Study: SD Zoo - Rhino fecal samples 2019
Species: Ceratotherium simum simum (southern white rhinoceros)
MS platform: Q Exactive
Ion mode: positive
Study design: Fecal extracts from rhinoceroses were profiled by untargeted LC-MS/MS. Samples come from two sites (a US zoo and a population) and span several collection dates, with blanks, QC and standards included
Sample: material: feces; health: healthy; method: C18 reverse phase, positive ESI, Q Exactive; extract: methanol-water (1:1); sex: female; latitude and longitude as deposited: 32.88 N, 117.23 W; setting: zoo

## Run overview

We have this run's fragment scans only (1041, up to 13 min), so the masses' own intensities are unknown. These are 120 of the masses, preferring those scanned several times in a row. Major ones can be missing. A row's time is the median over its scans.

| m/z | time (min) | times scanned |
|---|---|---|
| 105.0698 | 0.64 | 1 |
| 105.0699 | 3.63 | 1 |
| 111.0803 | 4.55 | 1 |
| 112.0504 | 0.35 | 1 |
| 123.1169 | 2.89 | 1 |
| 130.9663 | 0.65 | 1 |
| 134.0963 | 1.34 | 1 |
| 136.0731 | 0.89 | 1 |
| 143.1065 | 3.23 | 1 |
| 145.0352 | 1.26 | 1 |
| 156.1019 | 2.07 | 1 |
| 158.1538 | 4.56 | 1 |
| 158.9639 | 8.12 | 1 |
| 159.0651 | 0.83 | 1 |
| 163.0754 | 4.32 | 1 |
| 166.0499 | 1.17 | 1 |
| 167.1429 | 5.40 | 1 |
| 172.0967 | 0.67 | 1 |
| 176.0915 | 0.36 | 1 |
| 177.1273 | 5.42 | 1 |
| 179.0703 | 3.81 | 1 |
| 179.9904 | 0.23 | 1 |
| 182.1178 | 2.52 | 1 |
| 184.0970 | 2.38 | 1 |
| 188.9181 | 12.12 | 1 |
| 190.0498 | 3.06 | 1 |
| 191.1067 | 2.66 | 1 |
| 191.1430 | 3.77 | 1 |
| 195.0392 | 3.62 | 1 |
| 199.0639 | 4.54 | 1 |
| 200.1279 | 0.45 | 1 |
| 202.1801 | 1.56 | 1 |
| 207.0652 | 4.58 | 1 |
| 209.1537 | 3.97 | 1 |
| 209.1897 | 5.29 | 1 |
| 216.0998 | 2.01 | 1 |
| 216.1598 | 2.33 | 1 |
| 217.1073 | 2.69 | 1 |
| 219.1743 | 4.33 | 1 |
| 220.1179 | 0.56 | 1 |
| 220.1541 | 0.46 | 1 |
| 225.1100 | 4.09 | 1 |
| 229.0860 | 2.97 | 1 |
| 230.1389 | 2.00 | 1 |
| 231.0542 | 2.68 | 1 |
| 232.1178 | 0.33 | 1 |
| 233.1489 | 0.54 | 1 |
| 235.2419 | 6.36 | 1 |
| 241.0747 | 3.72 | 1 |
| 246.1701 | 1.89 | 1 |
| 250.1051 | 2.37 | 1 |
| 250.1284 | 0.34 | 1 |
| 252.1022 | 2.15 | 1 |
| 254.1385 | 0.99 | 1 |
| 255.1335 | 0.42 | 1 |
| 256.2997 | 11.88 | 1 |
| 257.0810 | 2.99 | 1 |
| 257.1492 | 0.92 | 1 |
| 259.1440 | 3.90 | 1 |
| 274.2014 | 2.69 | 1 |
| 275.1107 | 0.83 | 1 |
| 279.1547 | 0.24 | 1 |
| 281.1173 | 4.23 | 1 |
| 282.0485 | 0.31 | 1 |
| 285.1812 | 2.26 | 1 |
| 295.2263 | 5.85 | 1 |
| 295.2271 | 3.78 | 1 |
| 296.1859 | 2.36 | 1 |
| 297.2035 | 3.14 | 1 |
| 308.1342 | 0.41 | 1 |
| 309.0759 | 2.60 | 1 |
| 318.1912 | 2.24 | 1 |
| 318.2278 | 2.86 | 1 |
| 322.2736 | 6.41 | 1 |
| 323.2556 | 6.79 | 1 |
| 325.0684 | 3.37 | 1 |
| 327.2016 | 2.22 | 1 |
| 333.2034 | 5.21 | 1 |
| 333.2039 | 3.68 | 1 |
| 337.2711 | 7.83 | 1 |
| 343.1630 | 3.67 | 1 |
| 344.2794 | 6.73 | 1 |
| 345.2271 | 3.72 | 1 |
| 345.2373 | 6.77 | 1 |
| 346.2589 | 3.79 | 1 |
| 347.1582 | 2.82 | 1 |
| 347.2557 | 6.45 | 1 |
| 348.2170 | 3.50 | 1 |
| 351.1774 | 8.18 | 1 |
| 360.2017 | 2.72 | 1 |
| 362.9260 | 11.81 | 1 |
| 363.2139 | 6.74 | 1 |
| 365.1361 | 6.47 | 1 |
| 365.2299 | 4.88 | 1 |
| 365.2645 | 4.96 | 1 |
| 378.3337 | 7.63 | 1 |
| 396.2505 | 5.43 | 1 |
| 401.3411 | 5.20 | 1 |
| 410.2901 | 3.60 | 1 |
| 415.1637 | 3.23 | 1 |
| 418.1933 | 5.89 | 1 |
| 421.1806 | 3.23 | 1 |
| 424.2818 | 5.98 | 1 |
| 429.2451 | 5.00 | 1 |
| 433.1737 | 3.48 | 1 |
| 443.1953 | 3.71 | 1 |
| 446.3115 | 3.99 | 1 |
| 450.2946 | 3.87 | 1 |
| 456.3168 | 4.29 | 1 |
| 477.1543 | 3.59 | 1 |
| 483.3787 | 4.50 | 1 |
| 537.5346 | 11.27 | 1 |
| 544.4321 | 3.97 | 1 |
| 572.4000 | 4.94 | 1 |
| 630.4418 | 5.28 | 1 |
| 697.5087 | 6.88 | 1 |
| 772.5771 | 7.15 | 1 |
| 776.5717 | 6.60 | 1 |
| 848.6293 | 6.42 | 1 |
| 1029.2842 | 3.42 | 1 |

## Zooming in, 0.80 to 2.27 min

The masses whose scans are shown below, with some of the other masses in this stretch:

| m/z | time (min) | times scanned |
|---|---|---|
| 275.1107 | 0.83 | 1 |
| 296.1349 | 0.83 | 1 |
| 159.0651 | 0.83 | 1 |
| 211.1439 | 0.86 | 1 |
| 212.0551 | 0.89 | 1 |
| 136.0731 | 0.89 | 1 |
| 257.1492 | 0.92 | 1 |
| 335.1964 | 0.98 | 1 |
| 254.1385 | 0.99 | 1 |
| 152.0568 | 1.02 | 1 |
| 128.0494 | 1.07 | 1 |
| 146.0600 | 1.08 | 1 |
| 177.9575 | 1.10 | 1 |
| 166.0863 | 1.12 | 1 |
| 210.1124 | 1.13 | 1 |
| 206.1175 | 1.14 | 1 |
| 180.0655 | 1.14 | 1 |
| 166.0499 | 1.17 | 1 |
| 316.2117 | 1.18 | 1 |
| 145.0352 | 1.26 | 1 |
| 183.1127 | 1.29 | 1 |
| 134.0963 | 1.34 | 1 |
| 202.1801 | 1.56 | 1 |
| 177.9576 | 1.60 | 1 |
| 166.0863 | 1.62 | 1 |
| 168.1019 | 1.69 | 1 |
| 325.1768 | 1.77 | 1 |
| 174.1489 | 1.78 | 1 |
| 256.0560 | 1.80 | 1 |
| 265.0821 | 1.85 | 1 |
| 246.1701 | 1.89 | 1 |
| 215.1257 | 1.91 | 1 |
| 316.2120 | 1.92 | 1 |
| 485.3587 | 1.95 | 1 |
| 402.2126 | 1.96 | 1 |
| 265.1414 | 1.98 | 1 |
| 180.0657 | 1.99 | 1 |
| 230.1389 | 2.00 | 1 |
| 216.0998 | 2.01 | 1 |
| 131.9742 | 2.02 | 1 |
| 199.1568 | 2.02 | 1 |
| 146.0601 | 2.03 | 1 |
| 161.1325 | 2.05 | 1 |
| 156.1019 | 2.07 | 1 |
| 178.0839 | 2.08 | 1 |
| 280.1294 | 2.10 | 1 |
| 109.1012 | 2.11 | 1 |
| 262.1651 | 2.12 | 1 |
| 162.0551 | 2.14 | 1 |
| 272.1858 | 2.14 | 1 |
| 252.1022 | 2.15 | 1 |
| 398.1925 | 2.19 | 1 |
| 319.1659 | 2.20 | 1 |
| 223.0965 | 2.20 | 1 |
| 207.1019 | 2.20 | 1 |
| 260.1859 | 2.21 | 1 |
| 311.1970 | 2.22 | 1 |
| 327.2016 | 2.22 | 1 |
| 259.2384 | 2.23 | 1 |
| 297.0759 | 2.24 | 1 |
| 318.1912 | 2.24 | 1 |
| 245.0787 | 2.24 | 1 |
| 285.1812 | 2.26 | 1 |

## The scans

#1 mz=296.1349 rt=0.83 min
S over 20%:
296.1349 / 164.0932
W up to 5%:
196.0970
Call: Tentatively N6,N6-Dimethyladenosine, CN(C)c1ncnc2c1ncn2C1OC(CO)C(O)C1O (C12H17N5O4, [M+H]+). Confidence 0.59. Class: Purine nucleosides.
Chance of each structure for C12H17N5O4 [M+H]+:
  N6,N6-Dimethyladenosine, CN(C)c1ncnc2c1ncn2C1OC(CO)C(O)C1O, p=0.59
  n6-ethyladenosine, CCNc1ncnc2c1ncn2C1OC(CO)C(O)C1O, p=0.04
  something else, p=0.37
Peak formulas, by exact mass:
  164.0932 C7H10N5+
  196.0970 C10H14NO3+
  296.1349 precursor

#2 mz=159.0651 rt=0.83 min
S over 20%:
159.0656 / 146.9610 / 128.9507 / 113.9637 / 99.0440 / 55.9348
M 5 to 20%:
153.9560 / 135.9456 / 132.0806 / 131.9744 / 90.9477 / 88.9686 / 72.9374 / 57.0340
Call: Ion formula probably C7H11O4+.

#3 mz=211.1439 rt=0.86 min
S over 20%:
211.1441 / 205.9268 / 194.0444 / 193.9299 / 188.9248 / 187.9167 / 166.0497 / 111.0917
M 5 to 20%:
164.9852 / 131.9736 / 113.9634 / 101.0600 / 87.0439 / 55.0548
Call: Ion formula probably C11H19N2O2+. This ion alone may not settle the call. Some main peaks are unassigned, so the spectrum may be mixed.

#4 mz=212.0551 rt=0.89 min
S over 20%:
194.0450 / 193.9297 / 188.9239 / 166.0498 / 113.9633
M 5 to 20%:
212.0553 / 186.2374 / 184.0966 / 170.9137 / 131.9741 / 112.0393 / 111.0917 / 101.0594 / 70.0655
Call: C9H10NO5+; most likely C9H9NO5 as [M+H]+. No structure assigned. Confidence 0.97.
Chance of each structure for C9H9NO5 [M+H]+:
  DIMBOA, COc1ccc2c(c1)OC(O)C(=O)N2O, p=0.35
  4-(3,5-dihydroxy-2-pyridinyl)-4-oxobutanoic acid, O=C(O)CCC(=O)c1ncc(O)cc1O, p=0.04
  O=C(O)CNc1cc(C(=O)O)ccc1O (in silico), p=0.03
  something else, p=0.58
Peak formulas, by exact mass:
  112.0393 C5H6NO2+
  166.0498 C8H8NO3+ loss of CH2O2
  194.0450 C9H8NO4+ loss of H2O
  212.0553 precursor

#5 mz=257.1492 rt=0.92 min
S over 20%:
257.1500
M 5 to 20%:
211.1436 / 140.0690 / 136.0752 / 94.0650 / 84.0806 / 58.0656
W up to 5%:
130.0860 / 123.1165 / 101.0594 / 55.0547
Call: Ion formula probably C12H21N2O4+. Confidence 0.74.
Peak formulas, by exact mass:
  55.0547 C4H7+
  58.0656 C3H8N+
  84.0806 C5H10N+
  94.0650 C6H8N+
  101.0594 C5H9O2+
  123.1165 C9H15+
  130.0860 C6H12NO2+
  136.0752 C8H10NO+
  211.1436 C11H19N2O2+ loss of CH2O2
  257.1500 precursor

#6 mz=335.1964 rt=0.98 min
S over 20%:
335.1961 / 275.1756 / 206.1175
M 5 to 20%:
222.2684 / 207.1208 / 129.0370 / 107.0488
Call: C18H27N2O4+; most likely C18H26N2O4 as [M+H]+. No structure assigned. Confidence 0.76.
Peak formulas, by exact mass:
  107.0488 C7H7O+
  206.1175 C12H16NO2+
  275.1756 C16H23N2O2+ loss of C2H4O2
  335.1961 precursor

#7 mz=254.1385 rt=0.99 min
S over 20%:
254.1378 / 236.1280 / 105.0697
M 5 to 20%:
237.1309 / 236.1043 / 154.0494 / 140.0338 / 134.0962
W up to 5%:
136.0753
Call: C13H20NO4+; most likely C13H19NO4 as [M+H]+. No structure assigned. Confidence 0.95.
Peak formulas, by exact mass:
  105.0697 C8H9+
  134.0962 C9H12N+
  136.0753 C8H10NO+
  140.0338 C6H6NO3+
  154.0494 C7H8NO3+
  236.1280 C13H18NO3+ loss of H2O
  254.1378 precursor

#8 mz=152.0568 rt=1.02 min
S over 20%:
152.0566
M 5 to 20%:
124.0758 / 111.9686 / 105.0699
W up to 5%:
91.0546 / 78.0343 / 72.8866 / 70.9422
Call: By mass alone: 78.0343 C5H4N+.

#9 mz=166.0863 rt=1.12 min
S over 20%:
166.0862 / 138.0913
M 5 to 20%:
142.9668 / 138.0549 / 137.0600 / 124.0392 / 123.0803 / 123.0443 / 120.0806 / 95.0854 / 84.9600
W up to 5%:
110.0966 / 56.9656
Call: The ion is C9H12NO2+. Confidence 0.98.
Chance of each structure for C9H11NO2 [M+H]+:
  Norsalsolinol, Oc1cc2c(cc1O)CNCC2, p=0.23
  5-propan-2-ylpyridine-2-carboxylic acid, CC(C)c1ccc(C(=O)O)nc1, p=0.05
  something else, p=0.72
Peak formulas, by exact mass:
  95.0854 C7H11+ loss of C2HNO2
  110.0966 C7H12N+ loss of C2O2
  120.0806 C8H10N+ loss of CH2O2
  123.0443 C7H7O2+ loss of C2H5N
  123.0803 C8H11O+ loss of HNCO
  124.0392 C6H6NO2+ loss of C3H6
  137.0600 C8H9O2+ loss of CH3N
  138.0549 C7H8NO2+ loss of C2H4
  138.0913 C8H12NO+ loss of CO
  166.0862 precursor

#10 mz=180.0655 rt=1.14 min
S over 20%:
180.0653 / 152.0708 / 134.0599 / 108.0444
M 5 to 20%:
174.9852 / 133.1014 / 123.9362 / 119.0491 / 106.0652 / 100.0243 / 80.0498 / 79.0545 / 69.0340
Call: The ion is C9H10NO3+. A better scan would help confirm this. Confidence 0.98.
Chance of each structure:
  2-[2-formyl-5-(hydroxymethyl)pyrrol-1-yl]propanoic acid, CC(C(=O)O)n1c(C=O)ccc1CO as [M+H-H2O]+ (in silico), p=0.15
  CC1C(=O)OCc2ccc(C=O)n21 as [M+H]+, p=0.04
  something else, p=0.81
Peak formulas, by exact mass:
  69.0340 C4H5O+
  79.0545 C6H7+
  80.0498 C5H6N+
  106.0652 C7H8N+ loss of C2H2O3
  108.0444 C6H6NO+ loss of C3H4O2
  119.0491 C8H7O+ loss of CH3NO2
  134.0599 C8H8NO+ loss of CH2O2
  152.0708 C8H10NO2+ loss of CO
  180.0653 precursor

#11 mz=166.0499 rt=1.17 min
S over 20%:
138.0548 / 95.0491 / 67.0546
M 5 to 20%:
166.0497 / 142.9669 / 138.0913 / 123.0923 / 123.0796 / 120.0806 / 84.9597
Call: The ion is C8H8NO3+. Confidence 0.98.
Peak formulas, by exact mass:
  67.0546 C5H7+ loss of C3HNO3
  95.0491 C6H7O+ loss of C2HNO2
  138.0548 C7H8NO2+ loss of CO
  166.0497 precursor

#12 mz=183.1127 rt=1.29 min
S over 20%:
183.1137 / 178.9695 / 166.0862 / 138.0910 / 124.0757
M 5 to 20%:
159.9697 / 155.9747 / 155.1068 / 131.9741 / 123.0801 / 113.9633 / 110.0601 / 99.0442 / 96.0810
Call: The ion is C9H15N2O2+. Confidence 1.00.
Peak formulas, by exact mass:
  96.0810 C6H10N+ loss of C3H5NO2
  99.0442 C5H7O2+ loss of C4H8N2
  110.0601 C6H8NO+ loss of C3H7NO
  123.0801 C8H11O+ loss of CH4N2O
  124.0757 C7H10NO+ loss of C2H5NO
  138.0910 C8H12NO+ loss of CH3NO
  166.0862 C9H12NO2+ loss of NH3
  183.1137 precursor

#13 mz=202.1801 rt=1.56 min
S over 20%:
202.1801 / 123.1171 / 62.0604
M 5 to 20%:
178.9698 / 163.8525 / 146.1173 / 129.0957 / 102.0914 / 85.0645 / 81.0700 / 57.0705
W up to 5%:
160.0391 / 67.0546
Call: [M+H]+ of C11H23NO2, probably 4-Hydroxy-1-(2-hydroxyethyl)-2,2,6,6-tetramethylpiperidine, CC1(C)CC(O)CC(C)(C)N1CCO. Confidence 0.84.
Chance of each structure for C11H23NO2 [M+H]+:
  4-Hydroxy-1-(2-hydroxyethyl)-2,2,6,6-tetramethylpiperidine, CC1(C)CC(O)CC(C)(C)N1CCO, p=0.84
  something else, p=0.16
Peak formulas, by exact mass:
  57.0705 C4H9+
  62.0604 C2H8NO+
  67.0546 C5H7+
  81.0700 C6H9+
  85.0645 C5H9O+
  102.0914 C5H12NO+
  123.1171 C9H15+
  146.1173 C7H16NO2+ loss of C4H8
  202.1801 precursor

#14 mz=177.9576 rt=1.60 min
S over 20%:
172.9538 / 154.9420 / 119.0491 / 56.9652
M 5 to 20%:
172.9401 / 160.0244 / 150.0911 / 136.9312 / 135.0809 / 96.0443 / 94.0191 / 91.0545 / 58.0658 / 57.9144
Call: Likely inorganic or metal-containing ion. Confidence 0.80.

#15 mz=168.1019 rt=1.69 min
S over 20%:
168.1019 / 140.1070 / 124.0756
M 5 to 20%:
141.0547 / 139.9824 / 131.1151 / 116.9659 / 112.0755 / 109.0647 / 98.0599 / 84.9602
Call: C9H14NO2+; most likely C9H13NO2 as [M+H]+. No structure assigned. Confidence 0.87.
Peak formulas, by exact mass:
  98.0599 C5H8NO+ loss of C4H6O
  109.0647 C7H9O+ loss of C2H5NO
  112.0755 C6H10NO+ loss of C3H4O
  124.0756 C7H10NO+ loss of C2H4O
  140.1070 C8H14NO+ loss of CO
  168.1019 precursor

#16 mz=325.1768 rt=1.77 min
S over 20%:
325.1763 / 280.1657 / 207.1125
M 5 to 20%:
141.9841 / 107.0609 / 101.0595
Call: By mass alone: 107.0609 C6H7N2+, 101.0595 C5H9O2+.

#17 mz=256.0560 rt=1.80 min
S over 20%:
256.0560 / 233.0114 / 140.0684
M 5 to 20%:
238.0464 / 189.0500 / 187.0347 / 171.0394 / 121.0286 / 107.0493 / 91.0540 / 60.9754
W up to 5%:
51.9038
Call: Losses from the precursor: H2O to 238.0464. By mass alone: 91.0540 C7H7+.

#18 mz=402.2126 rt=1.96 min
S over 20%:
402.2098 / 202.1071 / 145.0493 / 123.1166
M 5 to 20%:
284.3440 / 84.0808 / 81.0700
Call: C19H32NO8+; most likely C19H31NO8 as [M+H]+. No structure assigned. Confidence 0.97. Class: Carboxylic acids and derivatives.
Chance of each structure for C19H31NO8 [M+H]+:
  CC1(C)CC(OC(=O)CCC(=O)O)CC(C)(C)N1CCOC(=O)CCC(=O)O (in silico), p=0.22
  something else, p=0.78
Peak formulas, by exact mass:
  81.0700 C6H9+
  84.0808 C5H10N+
  123.1166 C9H15+
  145.0493 C6H9O4+
  202.1071 C9H16NO4+
  402.2098 precursor

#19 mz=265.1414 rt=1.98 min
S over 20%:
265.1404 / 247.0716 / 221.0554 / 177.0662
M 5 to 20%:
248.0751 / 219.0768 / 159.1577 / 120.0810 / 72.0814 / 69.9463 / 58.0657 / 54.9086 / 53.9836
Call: By mass alone: 120.0810 C8H10N+, 72.0814 C4H10N+, 58.0657 C3H8N+.

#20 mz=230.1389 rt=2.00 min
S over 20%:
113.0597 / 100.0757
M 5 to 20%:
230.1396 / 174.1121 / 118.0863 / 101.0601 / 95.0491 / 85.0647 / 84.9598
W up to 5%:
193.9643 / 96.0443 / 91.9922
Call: C11H20NO4+; most likely C11H19NO4 as [M+H]+. No structure assigned. Confidence 0.91.
Chance of each structure for C11H19NO4 [M+H]+:
  3-methyl-2-(5-oxohexanoylamino)butanoic acid, CC(=O)CCCC(=O)NC(C(=O)O)C(C)C, p=0.07
  CC(=CC(=O)NCCCCC(=O)O)CCO (in silico), p=0.03
  something else, p=0.90
Peak formulas, by exact mass:
  85.0647 C5H9O+
  95.0491 C6H7O+
  96.0443 C5H6NO+
  100.0757 C5H10NO+
  101.0601 C5H9O2+
  113.0597 C6H9O2+
  118.0863 C5H12NO2+
  174.1121 C8H16NO3+ loss of C3H4O
  230.1396 precursor

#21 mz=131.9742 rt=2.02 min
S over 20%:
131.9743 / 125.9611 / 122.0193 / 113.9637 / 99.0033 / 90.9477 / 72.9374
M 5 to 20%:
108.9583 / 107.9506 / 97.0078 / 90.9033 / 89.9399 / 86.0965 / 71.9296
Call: Likely inorganic or metal-containing ion. Confidence 0.80.

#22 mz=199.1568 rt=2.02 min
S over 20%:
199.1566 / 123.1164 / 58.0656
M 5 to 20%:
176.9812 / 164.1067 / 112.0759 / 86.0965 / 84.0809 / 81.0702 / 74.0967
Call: By mass alone: 123.1164 C9H15+, 112.0759 C6H10NO+, 86.0965 C5H12N+, 84.0809 C5H10N+, 74.0967 C4H12N+, 58.0656 C3H8N+.

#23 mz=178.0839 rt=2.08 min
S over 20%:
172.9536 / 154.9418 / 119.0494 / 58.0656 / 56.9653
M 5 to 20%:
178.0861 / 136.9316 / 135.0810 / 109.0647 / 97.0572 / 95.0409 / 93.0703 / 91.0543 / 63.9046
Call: Ion formula probably C8H13NNaO2+.

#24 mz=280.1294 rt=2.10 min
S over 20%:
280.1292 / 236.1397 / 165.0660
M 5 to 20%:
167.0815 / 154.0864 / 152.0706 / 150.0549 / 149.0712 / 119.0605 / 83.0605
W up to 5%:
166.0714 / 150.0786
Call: Ion C13H18N3O4+; neutral C13H17N3O4, RDBE 7; structure open.
Peak formulas, by exact mass:
  83.0605 C4H7N2+
  119.0605 C7H7N2+
  149.0712 C8H9N2O+
  150.0549 C8H8NO2+
  152.0706 C8H10NO2+
  154.0864 C8H12NO2+
  165.0660 C8H9N2O2+
  167.0815 C8H11N2O2+
  236.1397 C12H18N3O2+ loss of CO2
  280.1292 precursor

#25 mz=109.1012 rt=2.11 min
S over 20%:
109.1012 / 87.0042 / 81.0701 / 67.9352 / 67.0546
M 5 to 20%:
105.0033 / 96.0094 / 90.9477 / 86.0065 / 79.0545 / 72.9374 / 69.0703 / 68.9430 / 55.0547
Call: The ion is C8H13+. Confidence 1.00.
Peak formulas, by exact mass:
  55.0547 C4H7+ loss of C4H6
  67.0546 C5H7+ loss of C3H6
  69.0703 C5H9+ loss of C3H4
  79.0545 C6H7+ loss of C2H6
  81.0701 C6H9+ loss of C2H4
  109.1012 precursor

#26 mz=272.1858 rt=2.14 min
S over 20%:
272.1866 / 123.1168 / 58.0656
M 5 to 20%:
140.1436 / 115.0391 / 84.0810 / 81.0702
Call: C14H26NO4+; most likely C14H25NO4 as [M+H]+. No structure assigned. Confidence 0.98. Class: Fatty Acyls.
Chance of each structure for C14H25NO4 [M+H]+:
  COC(=O)CCC(=O)OC1CC(C)(C)NC(C)(C)C1, p=0.25
  CC1(C)CC(OC(=O)CCCC(=O)O)CC(C)(C)N1, p=0.23
  CC(CC(=O)OC1CC(C)(C)NC(C)(C)C1)C(=O)O, p=0.04
  something else, p=0.48
Peak formulas, by exact mass:
  58.0656 C3H8N+
  81.0702 C6H9+
  84.0810 C5H10N+
  115.0391 C5H7O3+
  123.1168 C9H15+
  140.1436 C9H18N+
  272.1866 precursor

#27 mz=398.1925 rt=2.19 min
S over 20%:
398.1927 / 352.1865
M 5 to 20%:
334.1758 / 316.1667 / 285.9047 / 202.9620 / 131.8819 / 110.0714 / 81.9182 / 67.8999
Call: Ion formula probably C18H28N3O7+. Confidence 0.64.
Peak formulas, by exact mass:
  110.0714 C5H8N3+
  316.1667 C17H22N3O3+
  334.1758 C17H24N3O4+ loss of CH2O2 + H2O
  352.1865 C17H26N3O5+ loss of CH2O2
  398.1927 precursor

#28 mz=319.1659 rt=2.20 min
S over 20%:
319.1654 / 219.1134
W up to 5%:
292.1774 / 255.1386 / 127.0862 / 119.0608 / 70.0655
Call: By mass alone: 119.0608 C7H7N2+, 70.0655 C4H8N+. Candidate ion formulas, none certain: C17H23N2O4+, score 0.32.

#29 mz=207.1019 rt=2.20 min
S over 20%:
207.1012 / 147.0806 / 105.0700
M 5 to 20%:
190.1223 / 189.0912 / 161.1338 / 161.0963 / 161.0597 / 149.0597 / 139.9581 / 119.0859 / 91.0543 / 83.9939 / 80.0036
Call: The ion is C12H15O3+. Confidence 1.00.
Peak formulas, by exact mass:
  91.0543 C7H7+
  105.0700 C8H9+
  119.0859 C9H11+ loss of C3H4O3
  147.0806 C10H11O+ loss of C2H4O2
  149.0597 C9H9O2+ loss of C3H6O
  161.0597 C10H9O2+ loss of C2H6O
  161.0963 C11H13O+ loss of CH2O2
  189.0912 C12H13O2+ loss of H2O
  207.1012 precursor

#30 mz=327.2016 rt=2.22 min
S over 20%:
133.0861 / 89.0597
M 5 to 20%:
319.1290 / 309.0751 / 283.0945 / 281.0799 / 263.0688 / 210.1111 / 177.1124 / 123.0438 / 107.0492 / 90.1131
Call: C14H30O8, seen as [M+H]+; assigned to heptaethylene glycol, OCCOCCOCCOCCOCCOCCOCCO. Confidence 0.93. Class: Organooxygen compounds.
Chance of each structure for C14H30O8 [M+H]+:
  heptaethylene glycol, OCCOCCOCCOCCOCCOCCOCCO, p=0.93
  something else, p=0.07
Peak formulas, by exact mass:
  89.0597 C4H9O2+
  107.0492 C7H7O+
  123.0438 C7H7O2+
  133.0861 C6H13O3+
  177.1124 C8H17O4+

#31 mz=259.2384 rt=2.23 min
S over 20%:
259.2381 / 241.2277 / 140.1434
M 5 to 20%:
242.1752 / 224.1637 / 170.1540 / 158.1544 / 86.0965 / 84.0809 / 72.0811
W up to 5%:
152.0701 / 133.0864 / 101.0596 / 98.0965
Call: C14H31N2O2+; most likely C14H30N2O2 as [M+H]+. No structure assigned. Confidence 0.85.
Peak formulas, by exact mass:
  72.0811 C4H10N+
  84.0809 C5H10N+
  86.0965 C5H12N+
  98.0965 C6H12N+
  101.0596 C5H9O2+
  140.1434 C9H18N+
  158.1544 C9H20NO+
  170.1540 C10H20NO+ loss of C4H11NO
  241.2277 C14H29N2O+ loss of H2O
  259.2381 precursor

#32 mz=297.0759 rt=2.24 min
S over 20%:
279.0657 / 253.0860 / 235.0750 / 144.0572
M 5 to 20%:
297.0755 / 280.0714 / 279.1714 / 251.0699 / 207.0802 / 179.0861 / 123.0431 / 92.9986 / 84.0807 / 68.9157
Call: Ion C17H13O5+; neutral C17H12O5, RDBE 12; structure open.
Peak formulas, by exact mass:
  144.0572 C10H8O+•
  179.0861 C14H11+
  207.0802 C15H11O+ loss of C2H2O4
  235.0750 C16H11O2+ loss of CH2O3
  251.0699 C16H11O3+ loss of CH2O2
  253.0860 C16H13O3+ loss of CO2
  279.0657 C17H11O4+ loss of H2O
  297.0755 precursor

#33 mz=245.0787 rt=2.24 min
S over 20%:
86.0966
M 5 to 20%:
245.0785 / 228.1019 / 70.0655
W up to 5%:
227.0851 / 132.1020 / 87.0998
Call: By mass alone: 86.0966 C5H12N+, 70.0655 C4H8N+.

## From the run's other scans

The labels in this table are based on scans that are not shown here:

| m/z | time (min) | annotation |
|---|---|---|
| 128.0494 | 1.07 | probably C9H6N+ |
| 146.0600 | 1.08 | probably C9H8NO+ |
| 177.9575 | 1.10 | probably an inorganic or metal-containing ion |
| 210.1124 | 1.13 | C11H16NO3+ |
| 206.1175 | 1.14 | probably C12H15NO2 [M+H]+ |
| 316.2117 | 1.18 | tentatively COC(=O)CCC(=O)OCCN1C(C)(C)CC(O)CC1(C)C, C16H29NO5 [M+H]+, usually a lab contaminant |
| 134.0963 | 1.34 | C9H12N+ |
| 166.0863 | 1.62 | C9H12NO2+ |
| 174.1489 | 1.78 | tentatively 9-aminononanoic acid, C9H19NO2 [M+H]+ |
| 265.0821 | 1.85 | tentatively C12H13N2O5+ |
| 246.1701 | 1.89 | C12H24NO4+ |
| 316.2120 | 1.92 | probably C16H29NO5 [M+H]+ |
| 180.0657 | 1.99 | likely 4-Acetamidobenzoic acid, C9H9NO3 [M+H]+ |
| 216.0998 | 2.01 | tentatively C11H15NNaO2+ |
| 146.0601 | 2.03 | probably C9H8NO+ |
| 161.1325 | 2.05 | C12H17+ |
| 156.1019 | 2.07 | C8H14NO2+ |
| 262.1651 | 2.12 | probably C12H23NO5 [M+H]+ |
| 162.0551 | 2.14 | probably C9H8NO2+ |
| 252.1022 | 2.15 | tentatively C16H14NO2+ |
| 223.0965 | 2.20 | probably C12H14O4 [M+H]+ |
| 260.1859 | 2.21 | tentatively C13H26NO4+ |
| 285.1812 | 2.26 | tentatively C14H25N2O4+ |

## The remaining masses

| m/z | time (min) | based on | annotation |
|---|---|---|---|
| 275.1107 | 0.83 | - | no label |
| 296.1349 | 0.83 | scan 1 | tentatively N6,N6-Dimethyladenosine, C12H17N5O4 [M+H]+ |
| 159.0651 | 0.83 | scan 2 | tentatively C7H11O4+ |
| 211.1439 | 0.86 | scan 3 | tentatively C11H19N2O2+ (the spectrum may be mixed) |
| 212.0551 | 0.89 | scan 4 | probably C9H9NO5 [M+H]+ |
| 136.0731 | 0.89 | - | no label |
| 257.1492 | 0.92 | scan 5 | tentatively C12H21N2O4+ |
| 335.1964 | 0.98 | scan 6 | probably C18H26N2O4 [M+H]+ |
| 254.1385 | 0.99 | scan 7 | probably C13H19NO4 [M+H]+ |
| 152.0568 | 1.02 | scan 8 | no label |
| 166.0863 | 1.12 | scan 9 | C9H12NO2+ |
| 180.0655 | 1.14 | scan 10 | probably C9H10NO3+ |
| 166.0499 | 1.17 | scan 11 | C8H8NO3+ |
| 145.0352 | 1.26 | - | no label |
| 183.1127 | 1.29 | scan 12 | C9H15N2O2+ |
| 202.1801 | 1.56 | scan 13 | likely 4-Hydroxy-1-(2-hydroxyethyl)-2,2,6,6-tetramethylpiperidine, C11H23NO2 [M+H]+, usually a lab contaminant |
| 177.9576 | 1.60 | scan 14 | probably an inorganic or metal-containing ion |
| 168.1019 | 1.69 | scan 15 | probably C9H13NO2 [M+H]+ |
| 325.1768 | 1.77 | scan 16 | no label |
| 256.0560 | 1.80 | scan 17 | no label |
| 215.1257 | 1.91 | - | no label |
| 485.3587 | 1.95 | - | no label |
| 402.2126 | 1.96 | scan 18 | probably C19H31NO8 [M+H]+ |
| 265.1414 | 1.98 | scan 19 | no label |
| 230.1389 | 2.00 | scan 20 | probably C11H19NO4 [M+H]+ |
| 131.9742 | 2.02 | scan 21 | probably an inorganic or metal-containing ion |
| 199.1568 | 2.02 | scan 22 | no label |
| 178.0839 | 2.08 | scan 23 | tentatively C8H13NNaO2+ |
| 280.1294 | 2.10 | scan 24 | C13H18N3O4+ |
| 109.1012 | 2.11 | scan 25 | C8H13+ |
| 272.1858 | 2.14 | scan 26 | probably C14H25NO4 [M+H]+ |
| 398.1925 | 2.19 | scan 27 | tentatively C18H28N3O7+ |
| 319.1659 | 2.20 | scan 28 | no label |
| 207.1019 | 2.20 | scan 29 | C12H15O3+ |
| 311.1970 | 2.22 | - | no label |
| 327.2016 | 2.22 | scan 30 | heptaethylene glycol, C14H30O8 [M+H]+, usually a lab contaminant |
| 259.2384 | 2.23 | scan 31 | probably C14H30N2O2 [M+H]+ |
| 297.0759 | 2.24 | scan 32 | C17H13O5+ |
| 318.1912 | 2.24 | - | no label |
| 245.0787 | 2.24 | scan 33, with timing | probably [M+Na]+ of the molecule that gives 223.0965 (C12H14O4) |

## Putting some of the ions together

- At 2.20 min, 2 masses probably come from one molecule, C12H14O4: 223.0965 [M+H]+ and 245.0787 [M+Na]+.